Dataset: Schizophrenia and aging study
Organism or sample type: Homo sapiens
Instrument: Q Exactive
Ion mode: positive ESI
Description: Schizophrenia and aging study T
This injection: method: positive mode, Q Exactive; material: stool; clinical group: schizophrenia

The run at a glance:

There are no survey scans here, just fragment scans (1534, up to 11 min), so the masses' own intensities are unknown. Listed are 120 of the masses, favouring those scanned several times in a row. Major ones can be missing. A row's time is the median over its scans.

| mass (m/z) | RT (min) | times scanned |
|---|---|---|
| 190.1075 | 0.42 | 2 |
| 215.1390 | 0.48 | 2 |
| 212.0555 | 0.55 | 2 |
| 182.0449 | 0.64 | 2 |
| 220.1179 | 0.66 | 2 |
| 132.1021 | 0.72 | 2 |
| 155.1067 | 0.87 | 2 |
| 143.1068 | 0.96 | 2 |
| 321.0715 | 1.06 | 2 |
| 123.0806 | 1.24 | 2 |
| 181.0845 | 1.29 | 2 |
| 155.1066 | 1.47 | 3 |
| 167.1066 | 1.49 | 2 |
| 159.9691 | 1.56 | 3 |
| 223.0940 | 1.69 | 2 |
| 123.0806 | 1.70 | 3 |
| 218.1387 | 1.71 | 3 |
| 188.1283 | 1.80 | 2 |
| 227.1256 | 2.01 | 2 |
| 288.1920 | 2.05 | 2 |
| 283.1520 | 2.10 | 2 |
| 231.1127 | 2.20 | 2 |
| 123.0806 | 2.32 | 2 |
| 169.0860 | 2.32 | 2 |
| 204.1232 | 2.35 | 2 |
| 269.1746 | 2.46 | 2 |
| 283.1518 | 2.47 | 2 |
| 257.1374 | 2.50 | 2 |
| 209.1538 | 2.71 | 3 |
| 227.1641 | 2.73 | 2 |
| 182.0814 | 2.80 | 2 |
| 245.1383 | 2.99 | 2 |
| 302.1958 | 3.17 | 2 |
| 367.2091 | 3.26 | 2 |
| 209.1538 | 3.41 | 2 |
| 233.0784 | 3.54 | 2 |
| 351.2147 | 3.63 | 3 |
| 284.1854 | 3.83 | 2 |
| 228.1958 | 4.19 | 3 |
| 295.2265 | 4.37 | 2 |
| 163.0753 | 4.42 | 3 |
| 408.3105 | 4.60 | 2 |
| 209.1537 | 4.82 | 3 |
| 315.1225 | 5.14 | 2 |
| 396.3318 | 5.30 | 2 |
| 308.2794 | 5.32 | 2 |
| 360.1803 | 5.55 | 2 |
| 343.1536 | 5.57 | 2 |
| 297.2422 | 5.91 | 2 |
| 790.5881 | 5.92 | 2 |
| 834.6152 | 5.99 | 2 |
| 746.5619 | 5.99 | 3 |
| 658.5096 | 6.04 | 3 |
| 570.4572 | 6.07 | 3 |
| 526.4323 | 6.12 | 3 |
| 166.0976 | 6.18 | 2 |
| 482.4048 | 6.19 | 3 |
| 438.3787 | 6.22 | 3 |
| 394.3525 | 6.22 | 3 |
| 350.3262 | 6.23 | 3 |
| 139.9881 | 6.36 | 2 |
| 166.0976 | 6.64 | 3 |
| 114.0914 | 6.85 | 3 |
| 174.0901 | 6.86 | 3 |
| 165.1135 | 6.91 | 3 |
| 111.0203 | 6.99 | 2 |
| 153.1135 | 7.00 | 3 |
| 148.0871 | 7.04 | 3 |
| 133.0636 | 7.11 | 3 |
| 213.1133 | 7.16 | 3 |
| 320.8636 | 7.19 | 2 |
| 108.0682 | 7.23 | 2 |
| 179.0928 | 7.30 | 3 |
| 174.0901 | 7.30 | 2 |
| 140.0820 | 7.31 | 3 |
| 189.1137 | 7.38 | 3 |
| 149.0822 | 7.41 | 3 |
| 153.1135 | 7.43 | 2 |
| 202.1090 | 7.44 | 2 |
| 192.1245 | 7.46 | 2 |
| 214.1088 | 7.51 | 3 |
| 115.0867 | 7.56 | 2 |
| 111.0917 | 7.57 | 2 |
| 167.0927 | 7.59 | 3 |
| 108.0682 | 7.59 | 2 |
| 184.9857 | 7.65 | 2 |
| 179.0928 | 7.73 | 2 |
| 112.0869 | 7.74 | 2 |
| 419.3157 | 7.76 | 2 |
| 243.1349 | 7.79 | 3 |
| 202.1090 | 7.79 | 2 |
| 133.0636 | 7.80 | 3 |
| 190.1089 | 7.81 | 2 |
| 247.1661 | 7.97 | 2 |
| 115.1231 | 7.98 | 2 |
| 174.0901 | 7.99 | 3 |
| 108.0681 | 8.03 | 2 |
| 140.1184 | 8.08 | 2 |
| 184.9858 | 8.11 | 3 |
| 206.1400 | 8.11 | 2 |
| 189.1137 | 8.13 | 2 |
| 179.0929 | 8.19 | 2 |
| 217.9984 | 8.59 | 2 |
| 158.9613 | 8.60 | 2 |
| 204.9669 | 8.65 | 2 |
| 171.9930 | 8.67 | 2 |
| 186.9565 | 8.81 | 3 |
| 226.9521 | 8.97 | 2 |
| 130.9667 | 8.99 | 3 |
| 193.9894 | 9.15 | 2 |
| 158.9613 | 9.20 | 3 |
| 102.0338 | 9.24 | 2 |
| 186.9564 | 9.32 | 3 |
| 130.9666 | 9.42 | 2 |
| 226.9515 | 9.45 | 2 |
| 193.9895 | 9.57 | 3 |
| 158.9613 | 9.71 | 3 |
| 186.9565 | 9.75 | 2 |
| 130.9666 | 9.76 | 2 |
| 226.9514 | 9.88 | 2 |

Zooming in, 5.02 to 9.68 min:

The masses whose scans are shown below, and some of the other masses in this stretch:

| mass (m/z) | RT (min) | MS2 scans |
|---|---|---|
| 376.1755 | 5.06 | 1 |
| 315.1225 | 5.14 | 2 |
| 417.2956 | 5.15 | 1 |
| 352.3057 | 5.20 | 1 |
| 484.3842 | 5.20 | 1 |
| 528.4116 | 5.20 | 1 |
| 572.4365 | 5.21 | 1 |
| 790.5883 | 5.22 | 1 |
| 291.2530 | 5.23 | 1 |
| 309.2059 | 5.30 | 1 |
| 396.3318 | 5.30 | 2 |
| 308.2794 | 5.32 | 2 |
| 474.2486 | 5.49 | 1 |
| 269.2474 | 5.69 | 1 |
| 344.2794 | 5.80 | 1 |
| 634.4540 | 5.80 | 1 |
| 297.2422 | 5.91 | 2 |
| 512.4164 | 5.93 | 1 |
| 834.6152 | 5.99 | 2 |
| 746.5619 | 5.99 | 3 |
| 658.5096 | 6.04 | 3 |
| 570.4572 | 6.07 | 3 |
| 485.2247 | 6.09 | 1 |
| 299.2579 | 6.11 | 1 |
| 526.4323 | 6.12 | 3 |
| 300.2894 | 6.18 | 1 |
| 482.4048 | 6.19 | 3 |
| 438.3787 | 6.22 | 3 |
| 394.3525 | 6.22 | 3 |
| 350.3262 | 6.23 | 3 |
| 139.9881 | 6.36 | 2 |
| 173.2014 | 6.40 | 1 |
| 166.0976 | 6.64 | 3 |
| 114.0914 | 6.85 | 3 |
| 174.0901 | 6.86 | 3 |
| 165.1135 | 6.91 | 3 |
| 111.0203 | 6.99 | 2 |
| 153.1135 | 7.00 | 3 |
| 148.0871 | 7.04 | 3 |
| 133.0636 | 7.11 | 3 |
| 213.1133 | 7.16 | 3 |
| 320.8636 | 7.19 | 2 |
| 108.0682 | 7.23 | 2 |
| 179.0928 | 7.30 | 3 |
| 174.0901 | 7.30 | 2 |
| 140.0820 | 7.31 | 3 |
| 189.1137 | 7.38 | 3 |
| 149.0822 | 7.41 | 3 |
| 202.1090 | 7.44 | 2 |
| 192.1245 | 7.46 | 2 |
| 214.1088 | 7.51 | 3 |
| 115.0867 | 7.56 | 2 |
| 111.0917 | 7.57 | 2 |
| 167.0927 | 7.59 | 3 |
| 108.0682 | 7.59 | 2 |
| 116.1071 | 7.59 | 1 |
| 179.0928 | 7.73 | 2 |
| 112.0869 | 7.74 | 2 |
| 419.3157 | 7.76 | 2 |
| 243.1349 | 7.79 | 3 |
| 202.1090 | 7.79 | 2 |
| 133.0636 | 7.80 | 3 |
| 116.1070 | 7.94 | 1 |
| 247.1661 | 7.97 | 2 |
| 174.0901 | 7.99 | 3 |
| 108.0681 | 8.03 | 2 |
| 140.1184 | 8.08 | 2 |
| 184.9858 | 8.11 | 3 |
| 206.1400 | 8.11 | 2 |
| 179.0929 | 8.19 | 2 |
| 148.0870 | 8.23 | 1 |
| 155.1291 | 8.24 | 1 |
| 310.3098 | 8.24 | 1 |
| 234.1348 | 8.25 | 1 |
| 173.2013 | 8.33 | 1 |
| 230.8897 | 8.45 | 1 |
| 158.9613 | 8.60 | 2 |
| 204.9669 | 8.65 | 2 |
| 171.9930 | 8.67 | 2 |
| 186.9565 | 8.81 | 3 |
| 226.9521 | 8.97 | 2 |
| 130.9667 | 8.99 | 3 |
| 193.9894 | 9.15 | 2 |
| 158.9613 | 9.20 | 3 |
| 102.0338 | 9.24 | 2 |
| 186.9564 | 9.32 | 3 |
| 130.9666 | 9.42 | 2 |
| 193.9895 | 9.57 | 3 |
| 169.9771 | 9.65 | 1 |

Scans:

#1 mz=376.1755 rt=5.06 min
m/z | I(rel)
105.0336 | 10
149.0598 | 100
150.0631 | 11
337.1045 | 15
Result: [M+NH4]+ of C20H22O6: Triethylene glycol dibenzoate, O=C(OCCOCCOCCOC(=O)c1ccccc1)c1ccccc1.
Peak formulas, by exact mass:
  105.0336 = C7H5O+ benzoyl
  149.0598 = C9H9O2+ (*CCOC(=O)c1ccccc1)
Ranked candidates for C20H22O6 [M+NH4]+:
  Triethylene glycol dibenzoate, O=C(OCCOCCOCCOC(=O)c1ccccc1)c1ccccc1, p=0.90
  not listed, p=0.10

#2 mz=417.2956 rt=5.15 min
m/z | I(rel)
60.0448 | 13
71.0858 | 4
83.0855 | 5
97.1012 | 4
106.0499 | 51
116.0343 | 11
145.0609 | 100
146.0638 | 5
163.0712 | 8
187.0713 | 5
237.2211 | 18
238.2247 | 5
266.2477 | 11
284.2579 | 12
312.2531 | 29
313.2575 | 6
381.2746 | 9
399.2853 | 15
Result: Ion C21H41N2O6+, likely [M+H]+ of C21H40N2O6; structure open.
Peak formulas, by exact mass:
  60.0448 = C2H6NO+
  71.0858 = C5H11+
  83.0855 = C6H11+
  97.1012 = C7H13+
  106.0499 = C3H8NO3+
  116.0343 = C4H6NO3+
  145.0609 = C5H9N2O3+
  163.0712 = C5H11N2O4+
  187.0713 = C7H11N2O4+
  237.2211 = C16H29O+
  266.2477 = C17H32NO+
  284.2579 = C17H34NO2+
  312.2531 = C18H34NO3+
  381.2746 = C21H37N2O4+ loss of 2 H2O
  399.2853 = C21H39N2O5+ loss of H2O
Ranked candidates for C21H40N2O6 [M+H]+:
  CCCCCCCCCCCCCC(O)CC(=O)NCC(=O)NC(CO)C(=O)O (in silico), p=0.15
  CC(C)CCCCCCCCCCC(O)CC(=O)NCC(=O)NC(CO)C(=O)O (in silico), p=0.06
  not listed, p=0.79

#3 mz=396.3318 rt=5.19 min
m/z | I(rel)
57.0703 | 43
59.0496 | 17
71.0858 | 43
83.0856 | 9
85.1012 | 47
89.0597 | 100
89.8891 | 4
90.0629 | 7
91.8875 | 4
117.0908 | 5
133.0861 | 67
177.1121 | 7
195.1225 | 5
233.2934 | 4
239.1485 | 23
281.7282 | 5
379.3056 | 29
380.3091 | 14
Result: [M+NH4]+ of C20H42O6; a weak lead is 2-[2-[2-[2-(2-decoxyethoxy)ethoxy]ethoxy]ethoxy]ethanol, CCCCCCCCCCOCCOCCOCCOCCOCCO or something close to it.
Peak formulas, by exact mass:
  57.0703 = C4H9+
  59.0496 = C3H7O+
  71.0858 = C5H11+
  83.0856 = C6H11+
  85.1012 = C6H13+
  89.0597 = C4H9O2+
  117.0908 = C6H13O2+
  133.0861 = C6H13O3+
  177.1121 = C8H17O4+
  195.1225 = C8H19O5+
  239.1485 = C10H23O6+
  379.3056 = C20H43O6+ loss of NH3

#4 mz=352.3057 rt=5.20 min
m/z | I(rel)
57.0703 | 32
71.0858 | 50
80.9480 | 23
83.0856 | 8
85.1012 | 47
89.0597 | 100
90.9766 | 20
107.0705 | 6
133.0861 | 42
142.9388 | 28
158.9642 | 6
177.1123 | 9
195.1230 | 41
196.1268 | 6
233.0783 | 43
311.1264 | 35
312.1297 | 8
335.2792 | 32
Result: [M+NH4]+ of C18H38O5; a weak lead is 2-[2-[2-(2-decoxyethoxy)ethoxy]ethoxy]ethanol, CCCCCCCCCCOCCOCCOCCOCCO or something close to it. Likely class: Organooxygen compounds.
Peak formulas, by exact mass:
  57.0703 = C4H9+
  71.0858 = C5H11+
  83.0856 = C6H11+
  85.1012 = C6H13+
  107.0705 = C4H11O3+
  195.1230 = C8H19O5+
  335.2792 = C18H39O5+ loss of NH3

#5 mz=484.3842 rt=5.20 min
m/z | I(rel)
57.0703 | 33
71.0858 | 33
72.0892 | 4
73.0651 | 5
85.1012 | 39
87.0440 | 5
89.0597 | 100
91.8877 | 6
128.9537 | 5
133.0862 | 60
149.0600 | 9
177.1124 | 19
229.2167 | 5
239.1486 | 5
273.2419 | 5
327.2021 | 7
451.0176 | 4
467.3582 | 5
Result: [M+NH4]+ of C24H50O8; a weak lead is CCCCCCCCCCOCCOCCOCCOCCOCCOCCOCCO or something close to it.
Peak formulas, by exact mass:
  57.0703 = C4H9+
  71.0858 = C5H11+
  73.0651 = C4H9O+
  85.1012 = C6H13+
  87.0440 = C4H7O2+
  89.0597 = C4H9O2+
  133.0862 = C6H13O3+
  149.0600 = C9H9O2+
  177.1124 = C8H17O4+
  229.2167 = C14H29O2+
  239.1486 = C10H23O6+
  327.2021 = C14H31O8+
  467.3582 = C24H51O8+ loss of NH3

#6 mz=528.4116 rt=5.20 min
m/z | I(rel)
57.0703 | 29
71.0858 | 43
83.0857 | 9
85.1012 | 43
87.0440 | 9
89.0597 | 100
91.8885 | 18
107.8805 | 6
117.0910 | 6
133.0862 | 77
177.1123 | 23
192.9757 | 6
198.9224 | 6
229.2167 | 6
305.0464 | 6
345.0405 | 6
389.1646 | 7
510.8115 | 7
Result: [M+NH4]+ of C26H54O9; a weak lead is CCCCCCCCCCOCCOCCOCCOCCOCCOCCOCCOCCO or something close to it. Likely class: Organooxygen compounds.
Peak formulas, by exact mass:
  57.0703 = C4H9+
  71.0858 = C5H11+
  83.0857 = C6H11+
  85.1012 = C6H13+
  87.0440 = C4H7O2+
  89.0597 = C4H9O2+
  117.0910 = C6H13O2+
  133.0862 = C6H13O3+
  177.1123 = C8H17O4+
  229.2167 = C14H29O2+

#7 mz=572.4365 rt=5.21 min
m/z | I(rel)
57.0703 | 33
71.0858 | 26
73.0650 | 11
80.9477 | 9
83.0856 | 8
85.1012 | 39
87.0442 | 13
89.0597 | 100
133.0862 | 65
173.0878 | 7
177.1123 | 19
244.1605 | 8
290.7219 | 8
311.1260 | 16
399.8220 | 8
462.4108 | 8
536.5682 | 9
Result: [M+NH4]+ of C28H58O10; a weak lead is CCCCCCCCCCOCCOCCOCCOCCOCCOCCOCCOCCOCCO or something close to it. Likely class: Organooxygen compounds.
Peak formulas, by exact mass:
  57.0703 = C4H9+
  71.0858 = C5H11+
  73.0650 = C4H9O+
  83.0856 = C6H11+
  85.1012 = C6H13+
  87.0442 = C4H7O2+
  89.0597 = C4H9O2+
  133.0862 = C6H13O3+
  177.1123 = C8H17O4+

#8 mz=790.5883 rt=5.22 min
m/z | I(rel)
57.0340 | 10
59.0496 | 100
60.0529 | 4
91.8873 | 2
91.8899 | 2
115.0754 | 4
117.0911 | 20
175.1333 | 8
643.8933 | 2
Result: Likely CC(O)COC(C)COC(C)COC(C)COC(C)COC(C)COC(C)COC(C)COC(C)COC(C)COC(C)COC(C)COC(C)CO (C39H80O14, [M+NH4]+).
Peak formulas, by exact mass:
  57.0340 = C3H5O+
  59.0496 = C3H7O+
  117.0911 = C6H13O2+
  175.1333 = C9H19O3+
Ranked candidates for C39H80O14 [M+NH4]+:
  CC(O)COC(C)COC(C)COC(C)COC(C)COC(C)COC(C)COC(C)COC(C)COC(C)COC(C)COC(C)COC(C)CO, p=0.76
  not listed, p=0.24

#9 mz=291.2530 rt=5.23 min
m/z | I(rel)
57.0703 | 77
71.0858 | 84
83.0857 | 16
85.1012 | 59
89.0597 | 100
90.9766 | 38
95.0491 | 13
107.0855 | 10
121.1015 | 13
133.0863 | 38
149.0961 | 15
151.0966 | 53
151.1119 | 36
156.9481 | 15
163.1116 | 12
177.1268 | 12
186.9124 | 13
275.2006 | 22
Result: Likely 2-[2-(2-decoxyethoxy)ethoxy]ethanol, CCCCCCCCCCOCCOCCOCCO or a close isomer (C16H34O4, [M+H]+).
Peak formulas, by exact mass:
  57.0703 = C4H9+
  71.0858 = C5H11+
  83.0857 = C6H11+
  85.1012 = C6H13+
  95.0491 = C6H7O+
  107.0855 = C8H11+
  121.1015 = C9H13+
  151.0966 = C6H15O4+
  151.1119 = C10H15O+

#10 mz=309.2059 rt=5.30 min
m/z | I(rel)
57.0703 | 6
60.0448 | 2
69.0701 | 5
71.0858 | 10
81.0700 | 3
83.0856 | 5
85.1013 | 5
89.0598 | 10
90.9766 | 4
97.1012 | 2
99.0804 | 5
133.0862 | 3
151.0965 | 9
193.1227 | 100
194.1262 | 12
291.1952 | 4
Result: The ion is C18H29O4+.
Peak formulas, by exact mass:
  57.0703 = C4H9+
  69.0701 = C5H9+
  71.0858 = C5H11+
  83.0856 = C6H11+
  85.1013 = C6H13+
  99.0804 = C6H11O+
  151.0965 = C6H15O4+
  193.1227 = C12H17O2+

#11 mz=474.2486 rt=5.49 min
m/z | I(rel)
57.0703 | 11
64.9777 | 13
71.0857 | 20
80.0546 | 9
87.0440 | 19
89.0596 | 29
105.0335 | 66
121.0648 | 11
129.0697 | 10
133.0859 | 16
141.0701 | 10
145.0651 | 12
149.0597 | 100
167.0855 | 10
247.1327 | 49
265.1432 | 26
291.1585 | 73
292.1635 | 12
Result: Ion formula probably C26H36NO7+.
Peak formulas, by exact mass:
  57.0703 = C4H9+
  71.0857 = C5H11+
  87.0440 = C4H7O2+
  105.0335 = C7H5O+
  121.0648 = C8H9O+
  129.0697 = C10H9+
  141.0701 = C11H9+
  145.0651 = C10H9O+
  149.0597 = C9H9O2+
  167.0855 = C13H11+
  247.1327 = C15H19O3+
  265.1432 = C15H21O4+
  291.1585 = C17H23O4+

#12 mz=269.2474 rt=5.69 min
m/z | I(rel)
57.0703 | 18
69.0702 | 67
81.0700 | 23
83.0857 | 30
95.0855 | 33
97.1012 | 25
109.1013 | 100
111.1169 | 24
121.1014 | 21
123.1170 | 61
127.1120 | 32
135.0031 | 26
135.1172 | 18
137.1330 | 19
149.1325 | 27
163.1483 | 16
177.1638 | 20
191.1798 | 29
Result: Ion C17H33O2+, likely [M+H]+ of C17H32O2; structure open.
Peak formulas, by exact mass:
  57.0703 = C4H9+
  69.0702 = C5H9+
  81.0700 = C6H9+
  83.0857 = C6H11+
  95.0855 = C7H11+
  97.1012 = C7H13+
  109.1013 = C8H13+
  111.1169 = C8H15+
  121.1014 = C9H13+
  123.1170 = C9H15+
  127.1120 = C8H15O+
  135.1172 = C10H15+
  137.1330 = C10H17+
  191.1798 = C14H23+
Ranked candidates for C17H32O2 [M+H]+:
  CC(O)CC1C(C)(O)CCC2C(C)(C)CCCC21C, p=0.16
  not listed, p=0.84

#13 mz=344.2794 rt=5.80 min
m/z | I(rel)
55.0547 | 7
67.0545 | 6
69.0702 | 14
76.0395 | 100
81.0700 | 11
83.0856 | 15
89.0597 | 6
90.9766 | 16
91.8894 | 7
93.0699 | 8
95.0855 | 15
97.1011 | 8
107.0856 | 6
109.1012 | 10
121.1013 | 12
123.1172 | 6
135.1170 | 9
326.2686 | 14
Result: The ion is C19H38NO4+.
Peak formulas, by exact mass:
  55.0547 = C4H7+
  67.0545 = C5H7+
  69.0702 = C5H9+
  76.0395 = C2H6NO2+
  81.0700 = C6H9+
  83.0856 = C6H11+
  93.0699 = C7H9+
  95.0855 = C7H11+
  97.1011 = C7H13+
  107.0856 = C8H11+
  109.1012 = C8H13+
  121.1013 = C9H13+
  123.1172 = C9H15+
  135.1170 = C10H15+
  326.2686 = C19H36NO3+ loss of H2O

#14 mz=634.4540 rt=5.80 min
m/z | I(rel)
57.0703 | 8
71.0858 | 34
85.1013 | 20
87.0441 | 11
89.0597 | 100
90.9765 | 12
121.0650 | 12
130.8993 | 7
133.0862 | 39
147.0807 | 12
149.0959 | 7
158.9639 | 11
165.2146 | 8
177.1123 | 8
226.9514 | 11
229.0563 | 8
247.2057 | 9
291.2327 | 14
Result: Tentative: Nonoxynol-9 (C33H60O10, [M+NH4]+), C(CCCCCC)CCc1ccc(OCCOCCOCCOCCOCCOCCOCCOCCOCCO)cc1, or a close isomer.
Peak formulas, by exact mass:
  57.0703 = C4H9+
  71.0858 = C5H11+
  85.1013 = C6H13+
  87.0441 = C4H7O2+
  89.0597 = C4H9O2+
  121.0650 = C8H9O+
  133.0862 = C6H13O3+
  147.0807 = C10H11O+
  149.0959 = C10H13O+
  177.1123 = C8H17O4+
  247.2057 = C17H27O+
  291.2327 = C19H31O2+

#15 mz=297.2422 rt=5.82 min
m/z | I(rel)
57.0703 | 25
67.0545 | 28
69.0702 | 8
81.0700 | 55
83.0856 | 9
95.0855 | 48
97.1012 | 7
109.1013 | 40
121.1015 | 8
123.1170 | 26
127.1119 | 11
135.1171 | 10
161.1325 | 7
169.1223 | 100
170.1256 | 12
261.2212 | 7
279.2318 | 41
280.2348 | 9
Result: The ion is C18H33O3+.
Peak formulas, by exact mass:
  57.0703 = C4H9+
  67.0545 = C5H7+
  69.0702 = C5H9+
  81.0700 = C6H9+
  83.0856 = C6H11+
  95.0855 = C7H11+
  97.1012 = C7H13+
  109.1013 = C8H13+
  121.1015 = C9H13+
  123.1170 = C9H15+
  127.1119 = C8H15O+
  135.1171 = C10H15+
  161.1325 = C12H17+
  169.1223 = C10H17O2+
  261.2212 = C18H29O+ loss of 2 H2O
  279.2318 = C18H31O2+ loss of H2O

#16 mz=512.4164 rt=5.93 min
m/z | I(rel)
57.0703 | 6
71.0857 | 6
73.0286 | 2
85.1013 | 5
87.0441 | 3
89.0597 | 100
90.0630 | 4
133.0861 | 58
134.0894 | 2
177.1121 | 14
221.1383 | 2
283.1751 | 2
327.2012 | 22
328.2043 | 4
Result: Ion C26H58NO8+, likely [M+NH4]+ of C26H54O8; structure open.
Peak formulas, by exact mass:
  57.0703 = C4H9+
  71.0857 = C5H11+
  85.1013 = C6H13+
  89.0597 = C4H9O2+
  133.0861 = C6H13O3+
  177.1121 = C8H17O4+
  327.2012 = C14H31O8+

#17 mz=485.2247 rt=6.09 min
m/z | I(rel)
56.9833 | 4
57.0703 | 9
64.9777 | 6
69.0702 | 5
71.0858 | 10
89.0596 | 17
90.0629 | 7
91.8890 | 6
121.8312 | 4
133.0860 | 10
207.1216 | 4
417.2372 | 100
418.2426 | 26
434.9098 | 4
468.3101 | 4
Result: Small ions: 133.0860 C6H13O3+, 89.0596 C4H9O2+, 71.0858 C5H11+, 57.0703 C4H9+. Formula: undetermined. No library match.

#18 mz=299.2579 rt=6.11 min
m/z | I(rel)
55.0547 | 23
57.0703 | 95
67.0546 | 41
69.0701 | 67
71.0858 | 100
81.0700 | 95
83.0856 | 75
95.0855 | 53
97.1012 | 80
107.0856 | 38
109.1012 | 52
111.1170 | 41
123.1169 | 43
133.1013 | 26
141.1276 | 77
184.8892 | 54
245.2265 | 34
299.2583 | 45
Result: The ion is C18H35O3+. Likely class: Fatty Acyls.
Peak formulas, by exact mass:
  55.0547 = C4H7+
  57.0703 = C4H9+
  67.0546 = C5H7+
  69.0701 = C5H9+
  71.0858 = C5H11+
  81.0700 = C6H9+
  83.0856 = C6H11+
  95.0855 = C7H11+
  97.1012 = C7H13+
  107.0856 = C8H11+
  109.1012 = C8H13+
  111.1170 = C8H15+
  123.1169 = C9H15+
  133.1013 = C10H13+
  141.1276 = C9H17O+
  245.2265 = C18H29+ loss of 3 H2O
  299.2583 = C18H35O3+ precursor

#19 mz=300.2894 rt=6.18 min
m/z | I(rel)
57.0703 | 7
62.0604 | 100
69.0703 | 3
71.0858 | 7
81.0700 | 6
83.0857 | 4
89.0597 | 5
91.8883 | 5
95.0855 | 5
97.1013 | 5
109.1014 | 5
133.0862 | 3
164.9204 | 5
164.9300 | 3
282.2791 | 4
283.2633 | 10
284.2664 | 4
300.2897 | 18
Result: Lipid: NAE 16:0 (C18H37NO2, [M+H]+). The spectrum gives chain length, not branching or attachment site.
Peak formulas, by exact mass:
  57.0703 = C4H9+
  62.0604 = C2H8NO+
  71.0858 = C5H11+
  81.0700 = C6H9+
  95.0855 = C7H11+
  97.1013 = C7H13+
  109.1014 = C8H13+
  283.2633 = C18H35O2+ loss of NH3
  300.2897 = C18H38NO2+ precursor

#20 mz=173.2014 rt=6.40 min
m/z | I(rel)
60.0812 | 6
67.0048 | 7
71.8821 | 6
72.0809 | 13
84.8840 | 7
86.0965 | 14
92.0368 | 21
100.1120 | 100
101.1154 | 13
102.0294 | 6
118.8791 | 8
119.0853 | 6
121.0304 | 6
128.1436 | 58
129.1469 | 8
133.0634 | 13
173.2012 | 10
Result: Ion C10H25N2+, likely [M+H]+ of C10H24N2; structure open.
Peak formulas, by exact mass:
  60.0812 = C3H10N+
  72.0809 = C4H10N+
  86.0965 = C5H12N+ loss of C5H13N
  100.1120 = C6H14N+ loss of C4H11N
  128.1436 = C8H18N+ loss of C2H7N
  173.2012 = C10H25N2+ precursor

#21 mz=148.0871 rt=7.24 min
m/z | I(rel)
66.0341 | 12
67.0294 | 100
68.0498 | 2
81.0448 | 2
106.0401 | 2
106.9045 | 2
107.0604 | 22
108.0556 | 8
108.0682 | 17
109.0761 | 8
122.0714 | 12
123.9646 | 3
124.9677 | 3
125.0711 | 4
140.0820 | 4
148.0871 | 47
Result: The ion is C8H10N3+.
Peak formulas, by exact mass:
  66.0341 = C4H4N+ loss of C4H6N2
  67.0294 = C3H3N2+ loss of C5H7N
  107.0604 = C6H7N2+ loss of C2H3N
  108.0556 = C5H6N3+ loss of C3H4
  108.0682 = C6H8N2+•
  109.0761 = C6H9N2+ loss of C2HN
  122.0714 = C6H8N3+ loss of C2H2
  148.0871 = C8H10N3+ precursor

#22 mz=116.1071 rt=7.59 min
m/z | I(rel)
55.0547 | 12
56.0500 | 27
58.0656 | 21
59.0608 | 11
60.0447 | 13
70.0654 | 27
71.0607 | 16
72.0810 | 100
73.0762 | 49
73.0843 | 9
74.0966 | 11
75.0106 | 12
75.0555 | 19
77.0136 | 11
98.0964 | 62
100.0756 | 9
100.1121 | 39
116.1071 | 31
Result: The ion is C6H14NO+.
Peak formulas, by exact mass:
  55.0547 = C4H7+ loss of C2H7NO
  56.0500 = C3H6N+ loss of C3H8O
  58.0656 = C3H8N+ loss of C3H6O
  60.0447 = C2H6NO+ loss of C4H8
  70.0654 = C4H8N+ loss of C2H6O
  72.0810 = C4H10N+ loss of C2H4O
  74.0966 = C4H12N+ loss of C2H2O
  98.0964 = C6H12N+ loss of H2O
  100.0756 = C5H10NO+ loss of CH4
  116.1071 = C6H14NO+ precursor

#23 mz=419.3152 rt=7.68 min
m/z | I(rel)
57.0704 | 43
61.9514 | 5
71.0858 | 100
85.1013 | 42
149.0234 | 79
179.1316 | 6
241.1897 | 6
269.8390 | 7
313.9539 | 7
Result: Formula only (level 4): C26H42O4, [M+H]+.
Peak formulas, by exact mass:
  57.0704 = C4H9+
  71.0858 = C5H11+
  85.1013 = C6H13+
  149.0234 = C8H5O3+

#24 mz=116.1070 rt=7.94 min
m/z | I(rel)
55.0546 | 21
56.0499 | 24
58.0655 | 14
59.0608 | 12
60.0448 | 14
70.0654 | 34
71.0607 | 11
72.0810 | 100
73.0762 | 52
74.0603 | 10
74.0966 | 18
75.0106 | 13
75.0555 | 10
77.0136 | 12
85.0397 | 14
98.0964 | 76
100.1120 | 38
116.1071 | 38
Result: The ion is C6H14NO+.
Peak formulas, by exact mass:
  55.0546 = C4H7+ loss of C2H7NO
  56.0499 = C3H6N+ loss of C3H8O
  58.0655 = C3H8N+ loss of C3H6O
  60.0448 = C2H6NO+ loss of C4H8
  70.0654 = C4H8N+ loss of C2H6O
  72.0810 = C4H10N+ loss of C2H4O
  74.0603 = C3H8NO+ loss of C3H6
  74.0966 = C4H12N+ loss of C2H2O
  98.0964 = C6H12N+ loss of H2O
  116.1071 = C6H14NO+ precursor

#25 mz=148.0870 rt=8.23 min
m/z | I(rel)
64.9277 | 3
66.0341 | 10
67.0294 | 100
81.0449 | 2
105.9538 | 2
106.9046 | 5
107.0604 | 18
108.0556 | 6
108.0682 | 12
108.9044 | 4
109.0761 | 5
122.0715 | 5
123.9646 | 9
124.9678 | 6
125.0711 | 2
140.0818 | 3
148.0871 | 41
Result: The ion is C8H10N3+.
Peak formulas, by exact mass:
  66.0341 = C4H4N+ loss of C4H6N2
  67.0294 = C3H3N2+ loss of C5H7N
  107.0604 = C6H7N2+ loss of C2H3N
  108.0556 = C5H6N3+ loss of C3H4
  108.0682 = C6H8N2+•
  109.0761 = C6H9N2+ loss of C2HN
  122.0715 = C6H8N3+ loss of C2H2
  148.0871 = C8H10N3+ precursor

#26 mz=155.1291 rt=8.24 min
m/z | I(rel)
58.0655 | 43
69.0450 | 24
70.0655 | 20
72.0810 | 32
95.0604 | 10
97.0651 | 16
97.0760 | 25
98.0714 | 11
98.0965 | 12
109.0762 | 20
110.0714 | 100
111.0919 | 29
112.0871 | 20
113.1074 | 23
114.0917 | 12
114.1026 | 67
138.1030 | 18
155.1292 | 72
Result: The ion is C7H15N4+.
Peak formulas, by exact mass:
  58.0655 = C3H8N+ loss of C4H7N3
  69.0450 = C3H5N2+ loss of C4H10N2
  70.0655 = C4H8N+ loss of C3H7N3
  72.0810 = C4H10N+ loss of C3H5N3
  95.0604 = C5H7N2+ loss of C2H8N2
  97.0760 = C5H9N2+ loss of C2H6N2
  98.0714 = C4H8N3+ loss of C3H7N
  98.0965 = C6H12N+ loss of CH3N3
  109.0762 = C6H9N2+ loss of CH6N2
  110.0714 = C5H8N3+ loss of C2H7N
  111.0919 = C6H11N2+ loss of CH4N2
  112.0871 = C5H10N3+ loss of C2H5N
  113.1074 = C6H13N2+ loss of CH2N2
  114.1026 = C5H12N3+ loss of C2H3N
  138.1030 = C7H12N3+ loss of NH3
  155.1292 = C7H15N4+ precursor

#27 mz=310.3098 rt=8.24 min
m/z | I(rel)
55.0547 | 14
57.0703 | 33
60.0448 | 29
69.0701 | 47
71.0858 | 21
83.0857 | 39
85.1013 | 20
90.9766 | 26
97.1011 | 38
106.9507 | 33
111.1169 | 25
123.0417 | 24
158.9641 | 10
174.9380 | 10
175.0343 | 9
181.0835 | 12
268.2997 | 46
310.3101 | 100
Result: The ion is C20H40NO+.
Peak formulas, by exact mass:
  55.0547 = C4H7+
  57.0703 = C4H9+
  60.0448 = C2H6NO+
  69.0701 = C5H9+
  71.0858 = C5H11+
  83.0857 = C6H11+
  85.1013 = C6H13+
  97.1011 = C7H13+
  111.1169 = C8H15+
  268.2997 = C18H38N+ loss of C2H2O
  310.3101 = C20H40NO+ precursor

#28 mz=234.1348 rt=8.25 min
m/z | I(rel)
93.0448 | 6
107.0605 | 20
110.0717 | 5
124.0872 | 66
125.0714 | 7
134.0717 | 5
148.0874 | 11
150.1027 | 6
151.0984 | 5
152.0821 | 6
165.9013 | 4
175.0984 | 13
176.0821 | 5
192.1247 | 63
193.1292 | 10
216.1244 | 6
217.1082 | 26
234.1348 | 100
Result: The ion is C11H16N5O+.
Peak formulas, by exact mass:
  93.0448 = C5H5N2+
  107.0605 = C6H7N2+
  110.0717 = C5H8N3+
  124.0872 = C6H10N3+
  125.0714 = C6H9N2O+
  134.0717 = C7H8N3+
  148.0874 = C8H10N3+ loss of C3H6N2O
  150.1027 = C8H12N3+ loss of C3H4N2O
  151.0984 = C7H11N4+ loss of C4H5NO
  152.0821 = C7H10N3O+ loss of C4H6N2
  175.0984 = C9H11N4+ loss of C2H5NO
  176.0821 = C9H10N3O+ loss of C2H6N2
  192.1247 = C9H14N5+ loss of C2H2O
  216.1244 = C11H14N5+ loss of H2O
  217.1082 = C11H13N4O+ loss of NH3
  234.1348 = C11H16N5O+ precursor

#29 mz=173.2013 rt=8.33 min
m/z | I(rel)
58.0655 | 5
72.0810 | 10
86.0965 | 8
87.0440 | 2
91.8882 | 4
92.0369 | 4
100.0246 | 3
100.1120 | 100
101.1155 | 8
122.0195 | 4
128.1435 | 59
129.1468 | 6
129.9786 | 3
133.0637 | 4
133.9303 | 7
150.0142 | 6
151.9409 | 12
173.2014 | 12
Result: Ion C10H25N2+, likely [M+H]+ of C10H24N2; structure open. Likely class: Organonitrogen compounds.
Peak formulas, by exact mass:
  58.0655 = C3H8N+
  72.0810 = C4H10N+
  86.0965 = C5H12N+ loss of C5H13N
  100.1120 = C6H14N+ loss of C4H11N
  128.1435 = C8H18N+ loss of C2H7N
  173.2014 = C10H25N2+ precursor

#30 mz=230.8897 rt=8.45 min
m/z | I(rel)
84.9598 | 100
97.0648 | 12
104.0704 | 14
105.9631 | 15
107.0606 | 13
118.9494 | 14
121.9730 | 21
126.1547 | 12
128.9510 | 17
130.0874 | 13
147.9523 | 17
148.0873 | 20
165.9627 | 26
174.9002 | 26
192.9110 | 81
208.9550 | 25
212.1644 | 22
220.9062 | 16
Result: Reads as inorganic or metal-containing ion.

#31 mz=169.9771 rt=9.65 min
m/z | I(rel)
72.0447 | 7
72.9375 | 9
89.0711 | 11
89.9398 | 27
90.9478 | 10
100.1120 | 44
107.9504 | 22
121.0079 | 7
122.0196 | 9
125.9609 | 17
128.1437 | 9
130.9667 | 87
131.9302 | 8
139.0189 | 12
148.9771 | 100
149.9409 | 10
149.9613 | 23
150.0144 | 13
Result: Likely iron adduct ion: FeC4H6N2O2+.

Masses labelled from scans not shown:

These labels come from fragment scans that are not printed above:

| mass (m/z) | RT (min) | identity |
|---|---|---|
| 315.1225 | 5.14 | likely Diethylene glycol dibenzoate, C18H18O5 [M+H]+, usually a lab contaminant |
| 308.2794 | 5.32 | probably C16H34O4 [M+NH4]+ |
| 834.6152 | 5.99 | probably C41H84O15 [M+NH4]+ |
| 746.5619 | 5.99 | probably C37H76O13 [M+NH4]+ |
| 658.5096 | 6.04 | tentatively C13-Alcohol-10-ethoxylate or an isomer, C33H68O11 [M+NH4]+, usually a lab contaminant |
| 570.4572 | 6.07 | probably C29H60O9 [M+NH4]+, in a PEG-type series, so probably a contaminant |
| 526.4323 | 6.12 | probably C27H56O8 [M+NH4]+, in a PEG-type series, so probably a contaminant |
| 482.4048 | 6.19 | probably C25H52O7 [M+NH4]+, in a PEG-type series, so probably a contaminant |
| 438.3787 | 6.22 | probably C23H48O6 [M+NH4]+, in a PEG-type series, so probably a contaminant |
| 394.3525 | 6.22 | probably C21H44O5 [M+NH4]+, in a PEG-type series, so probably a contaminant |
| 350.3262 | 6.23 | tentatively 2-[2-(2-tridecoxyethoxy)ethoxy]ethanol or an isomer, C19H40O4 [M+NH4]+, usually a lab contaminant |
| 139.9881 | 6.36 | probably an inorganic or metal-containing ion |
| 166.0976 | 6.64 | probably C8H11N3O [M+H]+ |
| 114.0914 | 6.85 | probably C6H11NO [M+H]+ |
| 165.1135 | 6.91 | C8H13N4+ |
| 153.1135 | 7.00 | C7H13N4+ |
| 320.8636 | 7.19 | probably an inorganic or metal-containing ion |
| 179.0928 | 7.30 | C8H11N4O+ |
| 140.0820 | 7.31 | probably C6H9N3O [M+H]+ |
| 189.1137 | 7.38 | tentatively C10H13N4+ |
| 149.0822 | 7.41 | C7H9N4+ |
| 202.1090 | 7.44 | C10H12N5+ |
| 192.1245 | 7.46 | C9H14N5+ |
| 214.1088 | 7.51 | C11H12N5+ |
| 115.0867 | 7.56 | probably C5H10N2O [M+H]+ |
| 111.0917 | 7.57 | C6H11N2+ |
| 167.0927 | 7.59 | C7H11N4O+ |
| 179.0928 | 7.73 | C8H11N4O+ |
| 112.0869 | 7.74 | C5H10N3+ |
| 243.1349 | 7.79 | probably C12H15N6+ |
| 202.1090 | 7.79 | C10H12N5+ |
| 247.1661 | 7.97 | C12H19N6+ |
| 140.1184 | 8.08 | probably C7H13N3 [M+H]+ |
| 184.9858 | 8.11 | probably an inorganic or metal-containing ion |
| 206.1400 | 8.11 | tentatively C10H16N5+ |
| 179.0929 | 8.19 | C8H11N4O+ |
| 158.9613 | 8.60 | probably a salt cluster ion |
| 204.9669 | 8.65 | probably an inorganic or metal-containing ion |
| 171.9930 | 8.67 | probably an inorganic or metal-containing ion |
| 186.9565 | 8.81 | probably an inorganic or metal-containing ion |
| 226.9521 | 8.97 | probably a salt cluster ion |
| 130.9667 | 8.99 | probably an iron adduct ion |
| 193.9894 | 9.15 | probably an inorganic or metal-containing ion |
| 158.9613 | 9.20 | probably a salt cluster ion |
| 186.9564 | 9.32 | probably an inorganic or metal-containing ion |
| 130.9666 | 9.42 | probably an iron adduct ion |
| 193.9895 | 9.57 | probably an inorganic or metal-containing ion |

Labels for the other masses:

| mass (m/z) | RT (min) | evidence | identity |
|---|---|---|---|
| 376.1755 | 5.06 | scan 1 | Triethylene glycol dibenzoate, C20H22O6 [M+NH4]+, usually a lab contaminant |
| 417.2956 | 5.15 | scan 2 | probably C21H40N2O6 [M+H]+ |
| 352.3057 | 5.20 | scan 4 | tentatively 2-[2-[2-(2-decoxyethoxy)ethoxy]ethoxy]ethanol or an isomer, C18H38O5 [M+NH4]+, usually a lab contaminant |
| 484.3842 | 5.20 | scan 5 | tentatively CCCCCCCCCCOCCOCCOCCOCCOCCOCCOCCO or an isomer, C24H50O8 [M+NH4]+, usually a lab contaminant |
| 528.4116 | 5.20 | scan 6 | tentatively CCCCCCCCCCOCCOCCOCCOCCOCCOCCOCCOCCO or an isomer, C26H54O9 [M+NH4]+, usually a lab contaminant |
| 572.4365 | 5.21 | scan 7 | tentatively CCCCCCCCCCOCCOCCOCCOCCOCCOCCOCCOCCOCCO or an isomer, C28H58O10 [M+NH4]+, usually a lab contaminant |
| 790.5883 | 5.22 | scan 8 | likely CC(O)COC(C)COC(C)COC(C)COC(C)COC(C)COC(C)COC(C)COC(C)COC(C)COC(C)COC(C)COC(C)CO, C39H80O14 [M+NH4]+, usually a lab contaminant |
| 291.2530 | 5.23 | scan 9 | likely 2-[2-(2-decoxyethoxy)ethoxy]ethanol or an isomer, C16H34O4 [M+H]+, usually a lab contaminant |
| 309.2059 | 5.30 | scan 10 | C18H29O4+ |
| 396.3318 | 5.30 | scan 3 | tentatively 2-[2-[2-[2-(2-decoxyethoxy)ethoxy]ethoxy]ethoxy]ethanol or an isomer, C20H42O6 [M+NH4]+, usually a lab contaminant |
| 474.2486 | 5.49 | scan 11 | tentatively C26H36NO7+ |
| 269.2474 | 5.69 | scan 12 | probably C17H32O2 [M+H]+ |
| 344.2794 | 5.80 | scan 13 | C19H38NO4+ |
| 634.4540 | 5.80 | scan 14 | tentatively Nonoxynol-9 or an isomer, C33H60O10 [M+NH4]+, usually a lab contaminant |
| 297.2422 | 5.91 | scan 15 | C18H33O3+ |
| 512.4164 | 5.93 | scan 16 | probably C26H54O8 [M+NH4]+ |
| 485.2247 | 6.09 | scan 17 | no label |
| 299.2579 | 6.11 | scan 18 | C18H35O3+ |
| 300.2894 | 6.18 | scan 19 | NAE 16:0, C18H37NO2 [M+H]+ |
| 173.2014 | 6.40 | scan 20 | probably C10H24N2 [M+H]+ |
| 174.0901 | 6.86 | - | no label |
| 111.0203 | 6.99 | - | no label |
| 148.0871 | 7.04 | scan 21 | C8H10N3+ |
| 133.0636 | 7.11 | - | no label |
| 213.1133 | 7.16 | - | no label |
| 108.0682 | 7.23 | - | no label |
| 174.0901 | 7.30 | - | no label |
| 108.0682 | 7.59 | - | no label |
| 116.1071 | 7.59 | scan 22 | C6H14NO+ |
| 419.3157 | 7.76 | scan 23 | probably C26H42O4 [M+H]+ |
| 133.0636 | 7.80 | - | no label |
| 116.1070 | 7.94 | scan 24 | C6H14NO+ |
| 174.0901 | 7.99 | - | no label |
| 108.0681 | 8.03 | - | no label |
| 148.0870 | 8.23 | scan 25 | C8H10N3+ |
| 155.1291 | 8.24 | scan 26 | C7H15N4+ |
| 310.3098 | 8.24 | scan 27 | C20H40NO+ |
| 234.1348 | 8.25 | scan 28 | C11H16N5O+ |
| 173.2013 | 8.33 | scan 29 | probably C10H24N2 [M+H]+ |
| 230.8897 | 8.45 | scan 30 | probably an inorganic or metal-containing ion |
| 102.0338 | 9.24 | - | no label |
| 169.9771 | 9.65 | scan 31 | probably an iron adduct ion |